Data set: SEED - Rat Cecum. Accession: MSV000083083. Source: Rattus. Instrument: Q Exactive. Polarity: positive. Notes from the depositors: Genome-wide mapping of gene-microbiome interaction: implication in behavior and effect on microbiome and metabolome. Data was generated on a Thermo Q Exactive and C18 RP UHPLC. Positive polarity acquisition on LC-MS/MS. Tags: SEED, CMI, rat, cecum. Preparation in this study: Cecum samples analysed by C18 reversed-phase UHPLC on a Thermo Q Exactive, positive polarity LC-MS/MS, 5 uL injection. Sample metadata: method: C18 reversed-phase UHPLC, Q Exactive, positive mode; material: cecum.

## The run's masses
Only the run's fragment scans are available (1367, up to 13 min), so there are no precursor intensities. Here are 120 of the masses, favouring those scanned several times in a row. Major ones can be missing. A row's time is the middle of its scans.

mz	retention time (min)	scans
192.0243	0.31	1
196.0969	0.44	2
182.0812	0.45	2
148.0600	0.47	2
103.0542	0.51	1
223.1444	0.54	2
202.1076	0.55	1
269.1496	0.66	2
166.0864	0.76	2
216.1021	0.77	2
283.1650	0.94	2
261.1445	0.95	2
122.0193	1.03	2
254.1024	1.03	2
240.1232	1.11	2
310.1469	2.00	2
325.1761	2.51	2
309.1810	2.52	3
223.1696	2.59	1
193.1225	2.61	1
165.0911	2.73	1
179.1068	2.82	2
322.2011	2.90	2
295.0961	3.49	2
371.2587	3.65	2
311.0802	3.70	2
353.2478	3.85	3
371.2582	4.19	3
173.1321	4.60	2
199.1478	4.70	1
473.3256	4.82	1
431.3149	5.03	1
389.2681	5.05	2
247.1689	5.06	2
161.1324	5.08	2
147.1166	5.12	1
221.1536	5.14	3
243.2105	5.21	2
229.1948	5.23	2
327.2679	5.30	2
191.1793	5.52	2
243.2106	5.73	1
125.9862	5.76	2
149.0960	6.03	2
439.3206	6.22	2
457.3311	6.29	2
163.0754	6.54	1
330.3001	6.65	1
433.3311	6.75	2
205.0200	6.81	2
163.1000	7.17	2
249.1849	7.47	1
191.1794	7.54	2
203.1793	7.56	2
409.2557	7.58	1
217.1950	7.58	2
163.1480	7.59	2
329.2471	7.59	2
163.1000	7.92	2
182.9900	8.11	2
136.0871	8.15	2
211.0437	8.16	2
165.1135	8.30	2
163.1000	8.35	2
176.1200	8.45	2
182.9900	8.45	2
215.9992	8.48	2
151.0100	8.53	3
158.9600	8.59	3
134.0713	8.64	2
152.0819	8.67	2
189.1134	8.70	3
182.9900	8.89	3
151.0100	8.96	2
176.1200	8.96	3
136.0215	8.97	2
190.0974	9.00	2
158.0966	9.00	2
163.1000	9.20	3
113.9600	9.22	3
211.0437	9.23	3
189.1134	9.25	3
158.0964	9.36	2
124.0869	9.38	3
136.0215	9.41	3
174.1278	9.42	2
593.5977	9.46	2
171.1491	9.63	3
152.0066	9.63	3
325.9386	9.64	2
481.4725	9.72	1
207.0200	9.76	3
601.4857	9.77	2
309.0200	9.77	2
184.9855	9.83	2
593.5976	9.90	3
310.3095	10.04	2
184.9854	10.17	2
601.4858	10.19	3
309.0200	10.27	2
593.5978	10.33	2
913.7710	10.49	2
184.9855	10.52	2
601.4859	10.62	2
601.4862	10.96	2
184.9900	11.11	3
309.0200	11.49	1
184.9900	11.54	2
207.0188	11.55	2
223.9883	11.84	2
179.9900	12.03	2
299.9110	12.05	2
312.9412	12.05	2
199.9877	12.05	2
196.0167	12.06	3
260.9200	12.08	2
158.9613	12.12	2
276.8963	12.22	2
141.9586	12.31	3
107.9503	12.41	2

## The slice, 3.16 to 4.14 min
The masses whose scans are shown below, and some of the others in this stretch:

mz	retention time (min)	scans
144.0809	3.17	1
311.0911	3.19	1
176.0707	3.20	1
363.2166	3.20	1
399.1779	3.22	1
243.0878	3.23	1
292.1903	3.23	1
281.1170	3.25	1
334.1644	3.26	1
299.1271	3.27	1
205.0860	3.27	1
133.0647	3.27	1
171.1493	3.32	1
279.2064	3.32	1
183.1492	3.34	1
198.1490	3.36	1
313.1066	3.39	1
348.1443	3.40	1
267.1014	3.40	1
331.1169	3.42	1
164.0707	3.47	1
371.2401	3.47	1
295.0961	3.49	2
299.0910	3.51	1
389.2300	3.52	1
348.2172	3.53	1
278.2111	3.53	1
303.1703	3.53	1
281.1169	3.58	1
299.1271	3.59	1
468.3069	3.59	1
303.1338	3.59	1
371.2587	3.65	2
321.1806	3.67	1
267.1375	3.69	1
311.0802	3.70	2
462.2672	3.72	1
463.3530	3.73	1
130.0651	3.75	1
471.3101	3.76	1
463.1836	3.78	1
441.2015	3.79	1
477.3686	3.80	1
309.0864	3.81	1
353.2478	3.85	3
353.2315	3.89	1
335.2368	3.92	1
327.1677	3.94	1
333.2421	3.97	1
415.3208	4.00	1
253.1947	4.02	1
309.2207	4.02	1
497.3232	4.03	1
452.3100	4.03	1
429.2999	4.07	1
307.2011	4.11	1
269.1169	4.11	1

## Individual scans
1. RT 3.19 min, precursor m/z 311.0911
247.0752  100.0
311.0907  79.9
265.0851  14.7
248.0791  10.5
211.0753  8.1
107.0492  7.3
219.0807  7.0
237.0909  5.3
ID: Ion C18H15O5+, likely [M+H]+ of C18H14O5; structure open. Confidence 0.97.
Annotated peaks: m/z 107.0492 C7H7O+; m/z 211.0753 C14H11O2+; m/z 219.0807 C16H11O+ (C2H4O4 lost); m/z 237.0909 C16H13O2+ (C2H2O3 lost); m/z 247.0752 C17H11O2+ (CH2O2 + H2O lost); m/z 265.0851 C17H13O3+ (CH2O2 lost); m/z 311.0907 C18H15O5+ (precursor)

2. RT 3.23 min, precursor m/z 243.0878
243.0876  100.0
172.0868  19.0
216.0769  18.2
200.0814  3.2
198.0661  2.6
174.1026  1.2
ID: Best structure, with high confidence: lumichrome, Cc1cc2nc3[nH]c(=O)[nH]c(=O)c3nc2cc1C (C12H10N4O2, [M+H]+). Confidence 0.95. Likely class: Pteridines and derivatives.
Ranked candidates for C12H10N4O2 [M+H]+: 0.95 lumichrome, Cc1cc2nc3[nH]c(=O)[nH]c(=O)c3nc2cc1C; 0.05 not listed
Annotated peaks: m/z 172.0868 C10H10N3+ (C2HNO2 lost); m/z 198.0661 C11H8N3O+ (CH3NO lost); m/z 200.0814 C11H10N3O+ (HNCO lost); m/z 216.0769 C11H10N3O2+ (HCN lost); m/z 243.0876 C12H11N4O2+ (precursor)

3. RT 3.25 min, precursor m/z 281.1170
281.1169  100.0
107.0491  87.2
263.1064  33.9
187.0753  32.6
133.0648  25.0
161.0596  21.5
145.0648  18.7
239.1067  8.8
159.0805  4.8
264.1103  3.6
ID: Composition C18H17O3+; not identified further. Confidence 1.00.
Annotated peaks: m/z 107.0491 C7H7O+; m/z 133.0648 C9H9O+; m/z 145.0648 C10H9O+; m/z 159.0805 C11H11O+; m/z 161.0596 C10H9O2+; m/z 187.0753 C12H11O2+ (C6H6O lost); m/z 239.1067 C16H15O2+ (C2H2O lost); m/z 263.1064 C18H15O2+ (H2O lost); m/z 281.1169 C18H17O3+ (precursor)

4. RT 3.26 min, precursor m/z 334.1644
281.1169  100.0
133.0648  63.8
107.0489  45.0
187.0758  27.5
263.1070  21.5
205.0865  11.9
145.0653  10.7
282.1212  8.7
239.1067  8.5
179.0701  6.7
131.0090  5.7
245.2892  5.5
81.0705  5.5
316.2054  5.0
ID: Ion C18H24NO5+, likely [M+NH4]+ of C18H20O5; structure open. Confidence 0.97.
Annotated peaks: m/z 81.0705 C6H9+; m/z 107.0489 C7H7O+; m/z 133.0648 C9H9O+; m/z 145.0653 C10H9O+; m/z 179.0701 C10H11O3+; m/z 187.0758 C12H11O2+; m/z 205.0865 C12H13O3+; m/z 239.1067 C16H15O2+; m/z 263.1070 C18H15O2+; m/z 281.1169 C18H17O3+ (2 H2O + NH3 lost)

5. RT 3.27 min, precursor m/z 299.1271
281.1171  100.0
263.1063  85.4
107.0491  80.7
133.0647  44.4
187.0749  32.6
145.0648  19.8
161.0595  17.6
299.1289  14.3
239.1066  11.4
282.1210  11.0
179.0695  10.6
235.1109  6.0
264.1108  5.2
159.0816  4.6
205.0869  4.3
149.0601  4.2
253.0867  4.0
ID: Comes out with scan 4, and together they fit one molecule, C18H20O5, as [M+NH4]+ there and [M+H-H2O]+ here. Going by this scan only: Neutral formula C18H18O4 ([M+H]+); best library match Enterolactone, SMILES O=C1OCC(Cc2cccc(O)c2)C1Cc1cccc(O)c1.
Annotated peaks: m/z 107.0491 C7H7O+; m/z 133.0647 C9H9O+; m/z 145.0648 C10H9O+; m/z 149.0601 C9H9O2+; m/z 161.0595 C10H9O2+; m/z 179.0695 C10H11O3+; m/z 187.0749 C12H11O2+; m/z 205.0869 C12H13O3+ (C6H6O lost); m/z 235.1109 C17H15O+ (CH2O2 + H2O lost); m/z 239.1066 C16H15O2+ (C2H4O2 lost); m/z 263.1063 C18H15O2+ (2 H2O lost); m/z 281.1171 C18H17O3+ (H2O lost); m/z 299.1289 C18H19O4+ (precursor)

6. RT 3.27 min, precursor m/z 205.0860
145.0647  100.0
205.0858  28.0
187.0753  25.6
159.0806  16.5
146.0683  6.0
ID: Composition C12H13O3+; not identified further. Confidence 1.00.
Annotated peaks: m/z 145.0647 C10H9O+ (C2H4O2 lost); m/z 159.0806 C11H11O+ (CH2O2 lost); m/z 187.0753 C12H11O2+ (H2O lost); m/z 205.0858 C12H13O3+ (precursor)

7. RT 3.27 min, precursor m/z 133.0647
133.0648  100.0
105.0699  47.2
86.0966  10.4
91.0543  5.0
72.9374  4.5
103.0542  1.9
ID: Precursor ion composition C9H9O+; no structure assigned.
Annotated peaks: m/z 91.0543 C7H7+ (C2H2O lost); m/z 103.0542 C8H7+ (CH2O lost); m/z 105.0699 C8H9+ (CO lost); m/z 133.0648 C9H9O+ (precursor)

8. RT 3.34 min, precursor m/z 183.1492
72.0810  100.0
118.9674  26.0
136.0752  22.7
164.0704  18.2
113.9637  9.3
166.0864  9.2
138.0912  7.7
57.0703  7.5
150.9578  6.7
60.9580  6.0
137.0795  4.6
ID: Composition C10H19N2O+; not identified further. Confidence 0.98.
Annotated peaks: m/z 57.0703 C4H9+; m/z 72.0810 C4H10N+; m/z 138.0912 C8H12NO+ (C2H7N lost)

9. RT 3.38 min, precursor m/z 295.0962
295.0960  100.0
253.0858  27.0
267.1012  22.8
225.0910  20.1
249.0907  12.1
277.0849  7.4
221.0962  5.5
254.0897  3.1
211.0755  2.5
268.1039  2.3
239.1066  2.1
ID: Composition C18H15O4+; not identified further. Confidence 1.00.
Annotated peaks: m/z 211.0755 C14H11O2+ (C4H4O2 lost); m/z 221.0962 C16H13O+ (C2H2O3 lost); m/z 225.0910 C15H13O2+ (C3H2O2 lost); m/z 239.1066 C16H15O2+ (C2O2 lost); m/z 249.0907 C17H13O2+ (CH2O2 lost); m/z 253.0858 C16H13O3+ (C2H2O lost); m/z 267.1012 C17H15O3+ (CO lost); m/z 277.0849 C18H13O3+ (H2O lost); m/z 295.0960 C18H15O4+ (precursor)

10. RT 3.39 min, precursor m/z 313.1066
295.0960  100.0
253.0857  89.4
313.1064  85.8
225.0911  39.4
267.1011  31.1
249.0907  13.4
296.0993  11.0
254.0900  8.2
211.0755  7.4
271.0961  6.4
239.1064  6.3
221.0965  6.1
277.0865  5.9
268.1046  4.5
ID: Ion C18H17O5+, likely [M+H]+ of C18H16O5; structure open. Confidence 0.90.
Annotated peaks: m/z 211.0755 C14H11O2+; m/z 221.0965 C16H13O+ (C2H4O4 lost); m/z 225.0911 C15H13O2+ (C3H4O3 lost); m/z 239.1064 C16H15O2+ (C2H2O3 lost); m/z 249.0907 C17H13O2+ (CH2O2 + H2O lost); m/z 253.0857 C16H13O3+ (C2H4O2 lost); m/z 267.1011 C17H15O3+ (CH2O2 lost); m/z 271.0961 C16H15O4+ (C2H2O lost); m/z 277.0865 C18H13O3+ (2 H2O lost); m/z 295.0960 C18H15O4+ (H2O lost); m/z 313.1064 C18H17O5+ (precursor)

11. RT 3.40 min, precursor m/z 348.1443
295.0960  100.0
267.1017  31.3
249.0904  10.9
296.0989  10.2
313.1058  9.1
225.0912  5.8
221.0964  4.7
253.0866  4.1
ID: Composition C18H22NO6+; not identified further. Confidence 0.99.
Annotated peaks: m/z 221.0964 C16H13O+; m/z 225.0912 C15H13O2+; m/z 249.0904 C17H13O2+; m/z 253.0866 C16H13O3+; m/z 267.1017 C17H15O3+; m/z 295.0960 C18H15O4+ (2 H2O + NH3 lost); m/z 313.1058 C18H17O5+ (H2O + NH3 lost)

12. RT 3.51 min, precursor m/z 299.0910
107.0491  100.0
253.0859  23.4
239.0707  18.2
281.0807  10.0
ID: Composition C17H15O5+; not identified further. Confidence 1.00.
Annotated peaks: m/z 107.0491 C7H7O+; m/z 239.0707 C15H11O3+ (C2H4O2 lost); m/z 253.0859 C16H13O3+ (CH2O2 lost); m/z 281.0807 C17H13O4+ (H2O lost)

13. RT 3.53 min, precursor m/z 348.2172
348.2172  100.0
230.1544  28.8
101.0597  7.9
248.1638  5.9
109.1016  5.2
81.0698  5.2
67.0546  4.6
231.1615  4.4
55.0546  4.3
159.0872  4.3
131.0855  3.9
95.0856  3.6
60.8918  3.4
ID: Composition C20H30NO4+; not identified further. Confidence 0.98.
Annotated peaks: m/z 55.0546 C4H7+; m/z 67.0546 C5H7+; m/z 81.0698 C6H9+; m/z 95.0856 C7H11+; m/z 101.0597 C5H9O2+; m/z 109.1016 C8H13+; m/z 131.0855 C10H11+; m/z 230.1544 C15H20NO+; m/z 231.1615 C15H21NO+•; m/z 248.1638 C15H22NO2+; m/z 348.2172 C20H30NO4+ (precursor)

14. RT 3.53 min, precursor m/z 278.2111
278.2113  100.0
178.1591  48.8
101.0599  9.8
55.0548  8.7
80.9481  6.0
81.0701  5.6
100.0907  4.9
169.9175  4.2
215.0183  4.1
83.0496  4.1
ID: Composition C17H28NO2+; not identified further. Confidence 1.00.
Annotated peaks: m/z 55.0548 C4H7+; m/z 81.0701 C6H9+; m/z 83.0496 C5H7O+; m/z 101.0599 C5H9O2+; m/z 178.1591 C12H20N+; m/z 278.2113 C17H28NO2+ (precursor)

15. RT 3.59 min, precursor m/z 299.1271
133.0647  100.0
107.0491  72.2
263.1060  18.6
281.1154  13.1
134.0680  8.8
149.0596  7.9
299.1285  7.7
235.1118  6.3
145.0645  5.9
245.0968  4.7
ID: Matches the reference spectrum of Enterolactone. Formula C18H18O4, ion [M+H]+, structure O=C1OCC(Cc2cccc(O)c2)C1Cc1cccc(O)c1.
Annotated peaks: m/z 107.0491 C7H7O+; m/z 133.0647 C9H9O+; m/z 145.0645 C10H9O+; m/z 149.0596 C9H9O2+; m/z 235.1118 C17H15O+ (CH2O2 + H2O lost); m/z 245.0968 C18H13O+ (3 H2O lost); m/z 263.1060 C18H15O2+ (2 H2O lost); m/z 299.1285 C18H19O4+ (precursor)

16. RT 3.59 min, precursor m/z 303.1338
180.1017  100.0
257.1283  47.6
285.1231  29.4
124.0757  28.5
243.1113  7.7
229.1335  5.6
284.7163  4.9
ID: Ion C16H19N2O4+, likely [M+H]+ of C16H18N2O4; structure open. Confidence 0.93.
Ranked candidates for C16H18N2O4 [M+H]+: 0.17 C=CC1=C(C)C(=CC2=C(C)C(CCC(=O)O)C(=O)N2)NC1=O; 0.83 not listed
Annotated peaks: m/z 124.0757 C7H10NO+; m/z 180.1017 C10H14NO2+; m/z 229.1335 C14H17N2O+ (C2H2O3 lost); m/z 257.1283 C15H17N2O2+ (CH2O2 lost); m/z 285.1231 C16H17N2O3+ (H2O lost)

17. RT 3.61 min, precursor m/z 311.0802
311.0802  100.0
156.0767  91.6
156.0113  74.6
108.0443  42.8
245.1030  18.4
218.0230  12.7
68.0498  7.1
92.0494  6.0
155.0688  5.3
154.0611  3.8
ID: Putatively Sulfadimethoxine (C12H14N4O4S, [M+H]+): COc1cc(NS(=O)(=O)c2ccc(N)cc2)nc(OC)n1 Could also be Sulfadoxine (COc1ncnc(NS(=O)(=O)c2ccc(N)cc2)c1OC).
Annotated peaks: m/z 92.0494 C6H6N+; m/z 108.0443 C6H6NO+; m/z 154.0611 C6H8N3O2+; m/z 156.0113 C6H6NO2S+; m/z 156.0767 C6H10N3O2+; m/z 218.0230 C6H8N3O4S+ (C6H7N lost); m/z 245.1030 C12H13N4O2+ (H2O2S lost); m/z 311.0802 C12H15N4O4S+ (precursor)

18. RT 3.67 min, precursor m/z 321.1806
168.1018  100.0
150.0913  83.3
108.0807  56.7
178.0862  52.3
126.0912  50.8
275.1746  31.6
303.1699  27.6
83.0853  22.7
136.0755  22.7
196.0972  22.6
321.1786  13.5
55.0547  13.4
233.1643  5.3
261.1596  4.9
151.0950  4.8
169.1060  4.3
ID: Ion C17H25N2O4+, likely [M+H]+ of C17H24N2O4; structure open. Confidence 0.92.
Annotated peaks: m/z 55.0547 C4H7+; m/z 83.0853 C6H11+; m/z 108.0807 C7H10N+; m/z 126.0912 C7H12NO+; m/z 136.0755 C8H10NO+; m/z 150.0913 C9H12NO+; m/z 168.1018 C9H14NO2+; m/z 178.0862 C10H12NO2+; m/z 196.0972 C10H14NO3+; m/z 233.1643 C14H21N2O+ (C3H4O3 lost); m/z 261.1596 C15H21N2O2+ (C2H4O2 lost); m/z 275.1746 C16H23N2O2+ (CH2O2 lost); m/z 303.1699 C17H23N2O3+ (H2O lost); m/z 321.1786 C17H25N2O4+ (precursor)

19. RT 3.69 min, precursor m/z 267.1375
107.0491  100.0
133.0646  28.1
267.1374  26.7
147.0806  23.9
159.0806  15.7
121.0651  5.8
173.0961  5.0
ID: Composition C18H19O2+; not identified further. Confidence 1.00.
Annotated peaks: m/z 107.0491 C7H7O+; m/z 121.0651 C8H9O+; m/z 133.0646 C9H9O+; m/z 147.0806 C10H11O+; m/z 159.0806 C11H11O+; m/z 173.0961 C12H13O+ (C6H6O lost); m/z 267.1374 C18H19O2+ (precursor)

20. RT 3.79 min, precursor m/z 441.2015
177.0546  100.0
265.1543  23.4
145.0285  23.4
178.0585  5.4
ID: Best structure, with high confidence: Diferuloyl putrescine, COc1cc(C=CC(=O)NCCCCNC(=O)C=Cc2ccc(O)c(OC)c2)ccc1O (C24H28N2O6, [M+H]+). Confidence 0.94. Likely class: Cinnamic acids and derivatives.
Ranked candidates for C24H28N2O6 [M+H]+: 0.94 Diferuloyl putrescine, COc1cc(C=CC(=O)NCCCCNC(=O)C=Cc2ccc(O)c(OC)c2)ccc1O; 0.06 not listed
Annotated peaks: m/z 145.0285 C9H5O2+; m/z 177.0546 C10H9O3+ feruloyl acylium; m/z 265.1543 C14H21N2O3+

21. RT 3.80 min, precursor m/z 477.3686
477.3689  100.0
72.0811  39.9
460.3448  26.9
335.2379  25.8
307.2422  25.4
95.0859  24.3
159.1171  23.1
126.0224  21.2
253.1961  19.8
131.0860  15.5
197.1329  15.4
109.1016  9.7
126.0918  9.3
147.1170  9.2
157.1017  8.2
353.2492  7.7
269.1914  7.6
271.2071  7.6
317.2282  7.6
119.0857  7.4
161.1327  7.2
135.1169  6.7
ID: Composition C28H49N2O4+; not identified further. Confidence 0.99. Likely class: Steroids and steroid derivatives.
Annotated peaks: m/z 72.0811 C4H10N+; m/z 95.0859 C7H11+; m/z 109.1016 C8H13+; m/z 119.0857 C9H11+; m/z 126.0918 C7H12NO+; m/z 131.0860 C10H11+; m/z 135.1169 C10H15+; m/z 147.1170 C11H15+; m/z 157.1017 C12H13+; m/z 159.1171 C12H15+; m/z 161.1327 C12H17+; m/z 197.1329 C15H17+; m/z 253.1961 C19H25+; m/z 477.3689 C28H49N2O4+ (precursor)

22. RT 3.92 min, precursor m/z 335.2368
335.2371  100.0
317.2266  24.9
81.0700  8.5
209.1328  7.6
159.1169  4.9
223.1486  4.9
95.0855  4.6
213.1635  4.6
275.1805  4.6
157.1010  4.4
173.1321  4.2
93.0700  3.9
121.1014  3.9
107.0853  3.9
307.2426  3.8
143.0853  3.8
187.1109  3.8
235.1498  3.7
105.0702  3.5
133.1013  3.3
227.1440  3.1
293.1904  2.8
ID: Tentative composition C24H31O+. Confidence 0.54.
Annotated peaks: m/z 81.0700 C6H9+; m/z 93.0700 C7H9+; m/z 95.0855 C7H11+; m/z 105.0702 C8H9+; m/z 107.0853 C8H11+; m/z 121.1014 C9H13+; m/z 133.1013 C10H13+; m/z 143.0853 C11H11+; m/z 157.1010 C12H13+; m/z 159.1169 C12H15+; m/z 173.1321 C13H17+; m/z 187.1109 C13H15O+; m/z 209.1328 C16H17+; m/z 213.1635 C16H21+; m/z 223.1486 C17H19+; m/z 227.1440 C16H19O+; m/z 275.1805 C21H23+ (C3H8O lost); m/z 293.1904 C21H25O+ (C3H6 lost); m/z 307.2426 C23H31+ (CO lost); m/z 317.2266 C24H29+ (H2O lost); m/z 335.2371 C24H31O+ (precursor)

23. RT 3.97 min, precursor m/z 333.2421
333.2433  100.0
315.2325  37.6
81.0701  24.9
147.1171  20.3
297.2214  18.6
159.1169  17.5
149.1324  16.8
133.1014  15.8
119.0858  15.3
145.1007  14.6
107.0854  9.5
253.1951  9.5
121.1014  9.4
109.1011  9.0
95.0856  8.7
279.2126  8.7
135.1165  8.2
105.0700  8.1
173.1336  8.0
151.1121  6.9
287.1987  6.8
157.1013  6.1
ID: Ion C21H33O3+, likely [M+H]+ of C21H32O3; structure open. Confidence 0.87. Likely class: Steroids and steroid derivatives.
Annotated peaks: m/z 81.0701 C6H9+; m/z 95.0856 C7H11+; m/z 105.0700 C8H9+; m/z 107.0854 C8H11+; m/z 109.1011 C8H13+; m/z 119.0858 C9H11+; m/z 121.1014 C9H13+; m/z 133.1014 C10H13+; m/z 135.1165 C10H15+; m/z 145.1007 C11H13+; m/z 147.1171 C11H15+; m/z 149.1324 C11H17+; m/z 151.1121 C10H15O+; m/z 157.1013 C12H13+; m/z 159.1169 C12H15+; m/z 253.1951 C19H25+; m/z 297.2214 C21H29O+ (2 H2O lost); m/z 315.2325 C21H31O2+ (H2O lost); m/z 333.2433 C21H33O3+ (precursor)

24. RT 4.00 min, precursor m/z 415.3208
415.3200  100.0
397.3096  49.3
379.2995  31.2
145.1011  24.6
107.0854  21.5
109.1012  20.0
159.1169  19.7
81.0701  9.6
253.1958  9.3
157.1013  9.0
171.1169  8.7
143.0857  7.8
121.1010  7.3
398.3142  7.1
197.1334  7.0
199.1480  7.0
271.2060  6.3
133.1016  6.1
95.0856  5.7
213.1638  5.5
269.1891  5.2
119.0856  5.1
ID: Composition C27H43O3+; not identified further. Confidence 1.00.
Annotated peaks: m/z 81.0701 C6H9+; m/z 95.0856 C7H11+; m/z 107.0854 C8H11+; m/z 109.1012 C8H13+; m/z 119.0856 C9H11+; m/z 121.1010 C9H13+; m/z 133.1016 C10H13+; m/z 143.0857 C11H11+; m/z 145.1011 C11H13+; m/z 157.1013 C12H13+; m/z 159.1169 C12H15+; m/z 171.1169 C13H15+; m/z 197.1334 C15H17+; m/z 199.1480 C15H19+; m/z 213.1638 C16H21+; m/z 253.1958 C19H25+; m/z 269.1891 C19H25O+; m/z 271.2060 C19H27O+; m/z 379.2995 C27H39O+ (2 H2O lost); m/z 397.3096 C27H41O2+ (H2O lost); m/z 415.3200 C27H43O3+ (precursor)

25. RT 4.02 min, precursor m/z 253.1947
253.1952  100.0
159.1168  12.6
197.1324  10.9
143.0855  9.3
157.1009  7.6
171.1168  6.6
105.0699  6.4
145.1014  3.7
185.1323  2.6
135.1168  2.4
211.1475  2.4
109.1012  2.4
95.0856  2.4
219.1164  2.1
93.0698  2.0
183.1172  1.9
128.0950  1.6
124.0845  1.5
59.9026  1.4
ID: Composition C19H25+; not identified further. Confidence 1.00.
Annotated peaks: m/z 93.0698 C7H9+; m/z 95.0856 C7H11+; m/z 105.0699 C8H9+; m/z 109.1012 C8H13+; m/z 135.1168 C10H15+; m/z 143.0855 C11H11+; m/z 145.1014 C11H13+; m/z 157.1009 C12H13+ (C7H12 lost); m/z 159.1168 C12H15+ (C7H10 lost); m/z 171.1168 C13H15+ (C6H10 lost); m/z 183.1172 C14H15+ (C5H10 lost); m/z 185.1323 C14H17+ (C5H8 lost); m/z 197.1324 C15H17+ (C4H8 lost); m/z 211.1475 C16H19+ (C3H6 lost); m/z 253.1952 C19H25+ (precursor)

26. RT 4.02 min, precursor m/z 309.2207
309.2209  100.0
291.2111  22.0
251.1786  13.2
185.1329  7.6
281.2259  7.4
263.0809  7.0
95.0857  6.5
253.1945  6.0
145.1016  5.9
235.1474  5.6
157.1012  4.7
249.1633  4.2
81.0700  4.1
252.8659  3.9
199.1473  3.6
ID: Composition C22H29O+; not identified further. Confidence 0.97.
Annotated peaks: m/z 81.0700 C6H9+; m/z 95.0857 C7H11+; m/z 145.1016 C11H13+; m/z 157.1012 C12H13+; m/z 185.1329 C14H17+; m/z 199.1473 C15H19+; m/z 235.1474 C18H19+ (C4H10O lost); m/z 249.1633 C19H21+ (C3H8O lost); m/z 251.1786 C19H23+ (C3H6O lost); m/z 253.1945 C19H25+ (C3H4O lost); m/z 281.2259 C21H29+ (CO lost); m/z 291.2111 C22H27+ (H2O lost); m/z 309.2209 C22H29O+ (precursor)

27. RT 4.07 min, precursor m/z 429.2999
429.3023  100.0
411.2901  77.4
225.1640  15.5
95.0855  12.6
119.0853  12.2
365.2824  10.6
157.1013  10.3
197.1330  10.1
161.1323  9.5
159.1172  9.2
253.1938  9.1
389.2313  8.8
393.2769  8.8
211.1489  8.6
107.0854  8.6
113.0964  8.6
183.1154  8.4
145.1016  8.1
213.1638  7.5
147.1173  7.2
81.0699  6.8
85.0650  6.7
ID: Composition C27H41O4+; not identified further. Confidence 1.00.
Annotated peaks: m/z 81.0699 C6H9+; m/z 85.0650 C5H9O+; m/z 95.0855 C7H11+; m/z 107.0854 C8H11+; m/z 113.0964 C7H13O+; m/z 119.0853 C9H11+; m/z 145.1016 C11H13+; m/z 147.1173 C11H15+; m/z 157.1013 C12H13+; m/z 159.1172 C12H15+; m/z 161.1323 C12H17+; m/z 197.1330 C15H17+; m/z 211.1489 C16H19+; m/z 213.1638 C16H21+; m/z 225.1640 C17H21+; m/z 365.2824 C26H37O+ (CH2O2 + H2O lost); m/z 411.2901 C27H39O3+ (H2O lost); m/z 429.3023 C27H41O4+ (precursor)

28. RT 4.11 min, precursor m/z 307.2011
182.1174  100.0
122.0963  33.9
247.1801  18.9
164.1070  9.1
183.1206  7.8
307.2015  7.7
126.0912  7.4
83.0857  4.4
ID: Tentative composition C17H27N2O3+. Confidence 0.51.
Annotated peaks: m/z 83.0857 C6H11+; m/z 122.0963 C8H12N+; m/z 126.0912 C7H12NO+; m/z 164.1070 C10H14NO+; m/z 182.1174 C10H16NO2+; m/z 247.1801 C15H23N2O+ (C2H4O2 lost); m/z 307.2015 C17H27N2O3+ (precursor)

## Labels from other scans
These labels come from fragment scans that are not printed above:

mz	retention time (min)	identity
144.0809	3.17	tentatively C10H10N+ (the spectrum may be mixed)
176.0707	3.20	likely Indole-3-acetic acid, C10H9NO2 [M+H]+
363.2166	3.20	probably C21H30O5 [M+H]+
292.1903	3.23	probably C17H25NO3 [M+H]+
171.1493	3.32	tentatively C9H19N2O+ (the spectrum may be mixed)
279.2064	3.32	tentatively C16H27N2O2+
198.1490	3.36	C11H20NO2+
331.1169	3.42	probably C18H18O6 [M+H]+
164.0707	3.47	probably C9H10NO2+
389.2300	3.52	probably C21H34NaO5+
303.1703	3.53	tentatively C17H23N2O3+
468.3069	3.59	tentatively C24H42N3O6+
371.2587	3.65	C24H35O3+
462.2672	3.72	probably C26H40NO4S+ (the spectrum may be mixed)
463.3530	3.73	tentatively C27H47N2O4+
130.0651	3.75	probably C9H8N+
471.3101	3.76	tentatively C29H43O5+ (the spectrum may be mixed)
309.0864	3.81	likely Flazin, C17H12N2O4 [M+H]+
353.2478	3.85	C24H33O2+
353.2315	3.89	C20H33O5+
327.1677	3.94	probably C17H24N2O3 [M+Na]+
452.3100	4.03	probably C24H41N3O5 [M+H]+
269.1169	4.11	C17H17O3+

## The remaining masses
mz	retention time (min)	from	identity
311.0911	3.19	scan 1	probably C18H14O5 [M+H]+
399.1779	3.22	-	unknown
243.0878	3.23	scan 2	lumichrome, C12H10N4O2 [M+H]+
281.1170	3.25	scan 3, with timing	probably [M+H-H2O]+ of the molecule that gives 299.1271 (putatively Enterolactone)
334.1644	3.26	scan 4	probably C18H20O5 [M+NH4]+
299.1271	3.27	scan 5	putatively Enterolactone, C18H18O4 [M+H]+
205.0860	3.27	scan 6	C12H13O3+
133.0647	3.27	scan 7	C9H9O+
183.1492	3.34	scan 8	C10H19N2O+
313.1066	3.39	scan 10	probably C18H16O5 [M+H]+
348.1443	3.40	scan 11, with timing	probably [M+NH4]+ of the molecule that gives 331.1169 (C18H18O6)
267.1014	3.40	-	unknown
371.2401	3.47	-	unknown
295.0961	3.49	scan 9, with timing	probably [M+H-2H2O]+ of the molecule that gives 331.1169 (C18H18O6)
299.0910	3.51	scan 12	C17H15O5+
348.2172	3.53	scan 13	C20H30NO4+
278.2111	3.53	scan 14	C17H28NO2+
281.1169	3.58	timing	probably [M+H-H2O]+ of the molecule that gives 299.1271 (putatively Enterolactone)
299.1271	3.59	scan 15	putatively Enterolactone, C18H18O4 [M+H]+
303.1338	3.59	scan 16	probably C16H18N2O4 [M+H]+
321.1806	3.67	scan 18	probably C17H24N2O4 [M+H]+
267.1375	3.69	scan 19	C18H19O2+
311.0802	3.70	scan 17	putatively Sulfadimethoxine or an isomer, C12H14N4O4S [M+H]+, often an added standard
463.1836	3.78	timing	probably [M+Na]+ of the molecule that gives 441.2015 (Diferuloyl putrescine)
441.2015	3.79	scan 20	Diferuloyl putrescine, C24H28N2O6 [M+H]+
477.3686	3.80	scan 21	C28H49N2O4+
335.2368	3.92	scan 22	tentatively C24H31O+
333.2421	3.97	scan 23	probably C21H32O3 [M+H]+
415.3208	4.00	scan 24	C27H43O3+
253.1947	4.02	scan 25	C19H25+
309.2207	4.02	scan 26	C22H29O+
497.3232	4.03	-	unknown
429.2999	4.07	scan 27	C27H41O4+
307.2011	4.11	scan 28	tentatively C17H27N2O3+

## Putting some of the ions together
- At 3.27 min, 2 masses probably come from one molecule, putatively Enterolactone (C18H18O4): 299.1271 [M+H]+ and 281.1170 [M+H-H2O]+.
- At 3.42 min, 3 masses probably come from one molecule, C18H18O6: 331.1169 [M+H]+, 348.1443 [M+NH4]+ and 295.0961 [M+H-2H2O]+.
- At 3.59 min, 2 masses probably come from one molecule, putatively Enterolactone (C18H18O4): 299.1271 [M+H]+ and 281.1169 [M+H-H2O]+.
- At 3.79 min, 2 masses probably come from one molecule, Diferuloyl putrescine (C24H28N2O6): 441.2015 [M+H]+ and 463.1836 [M+Na]+.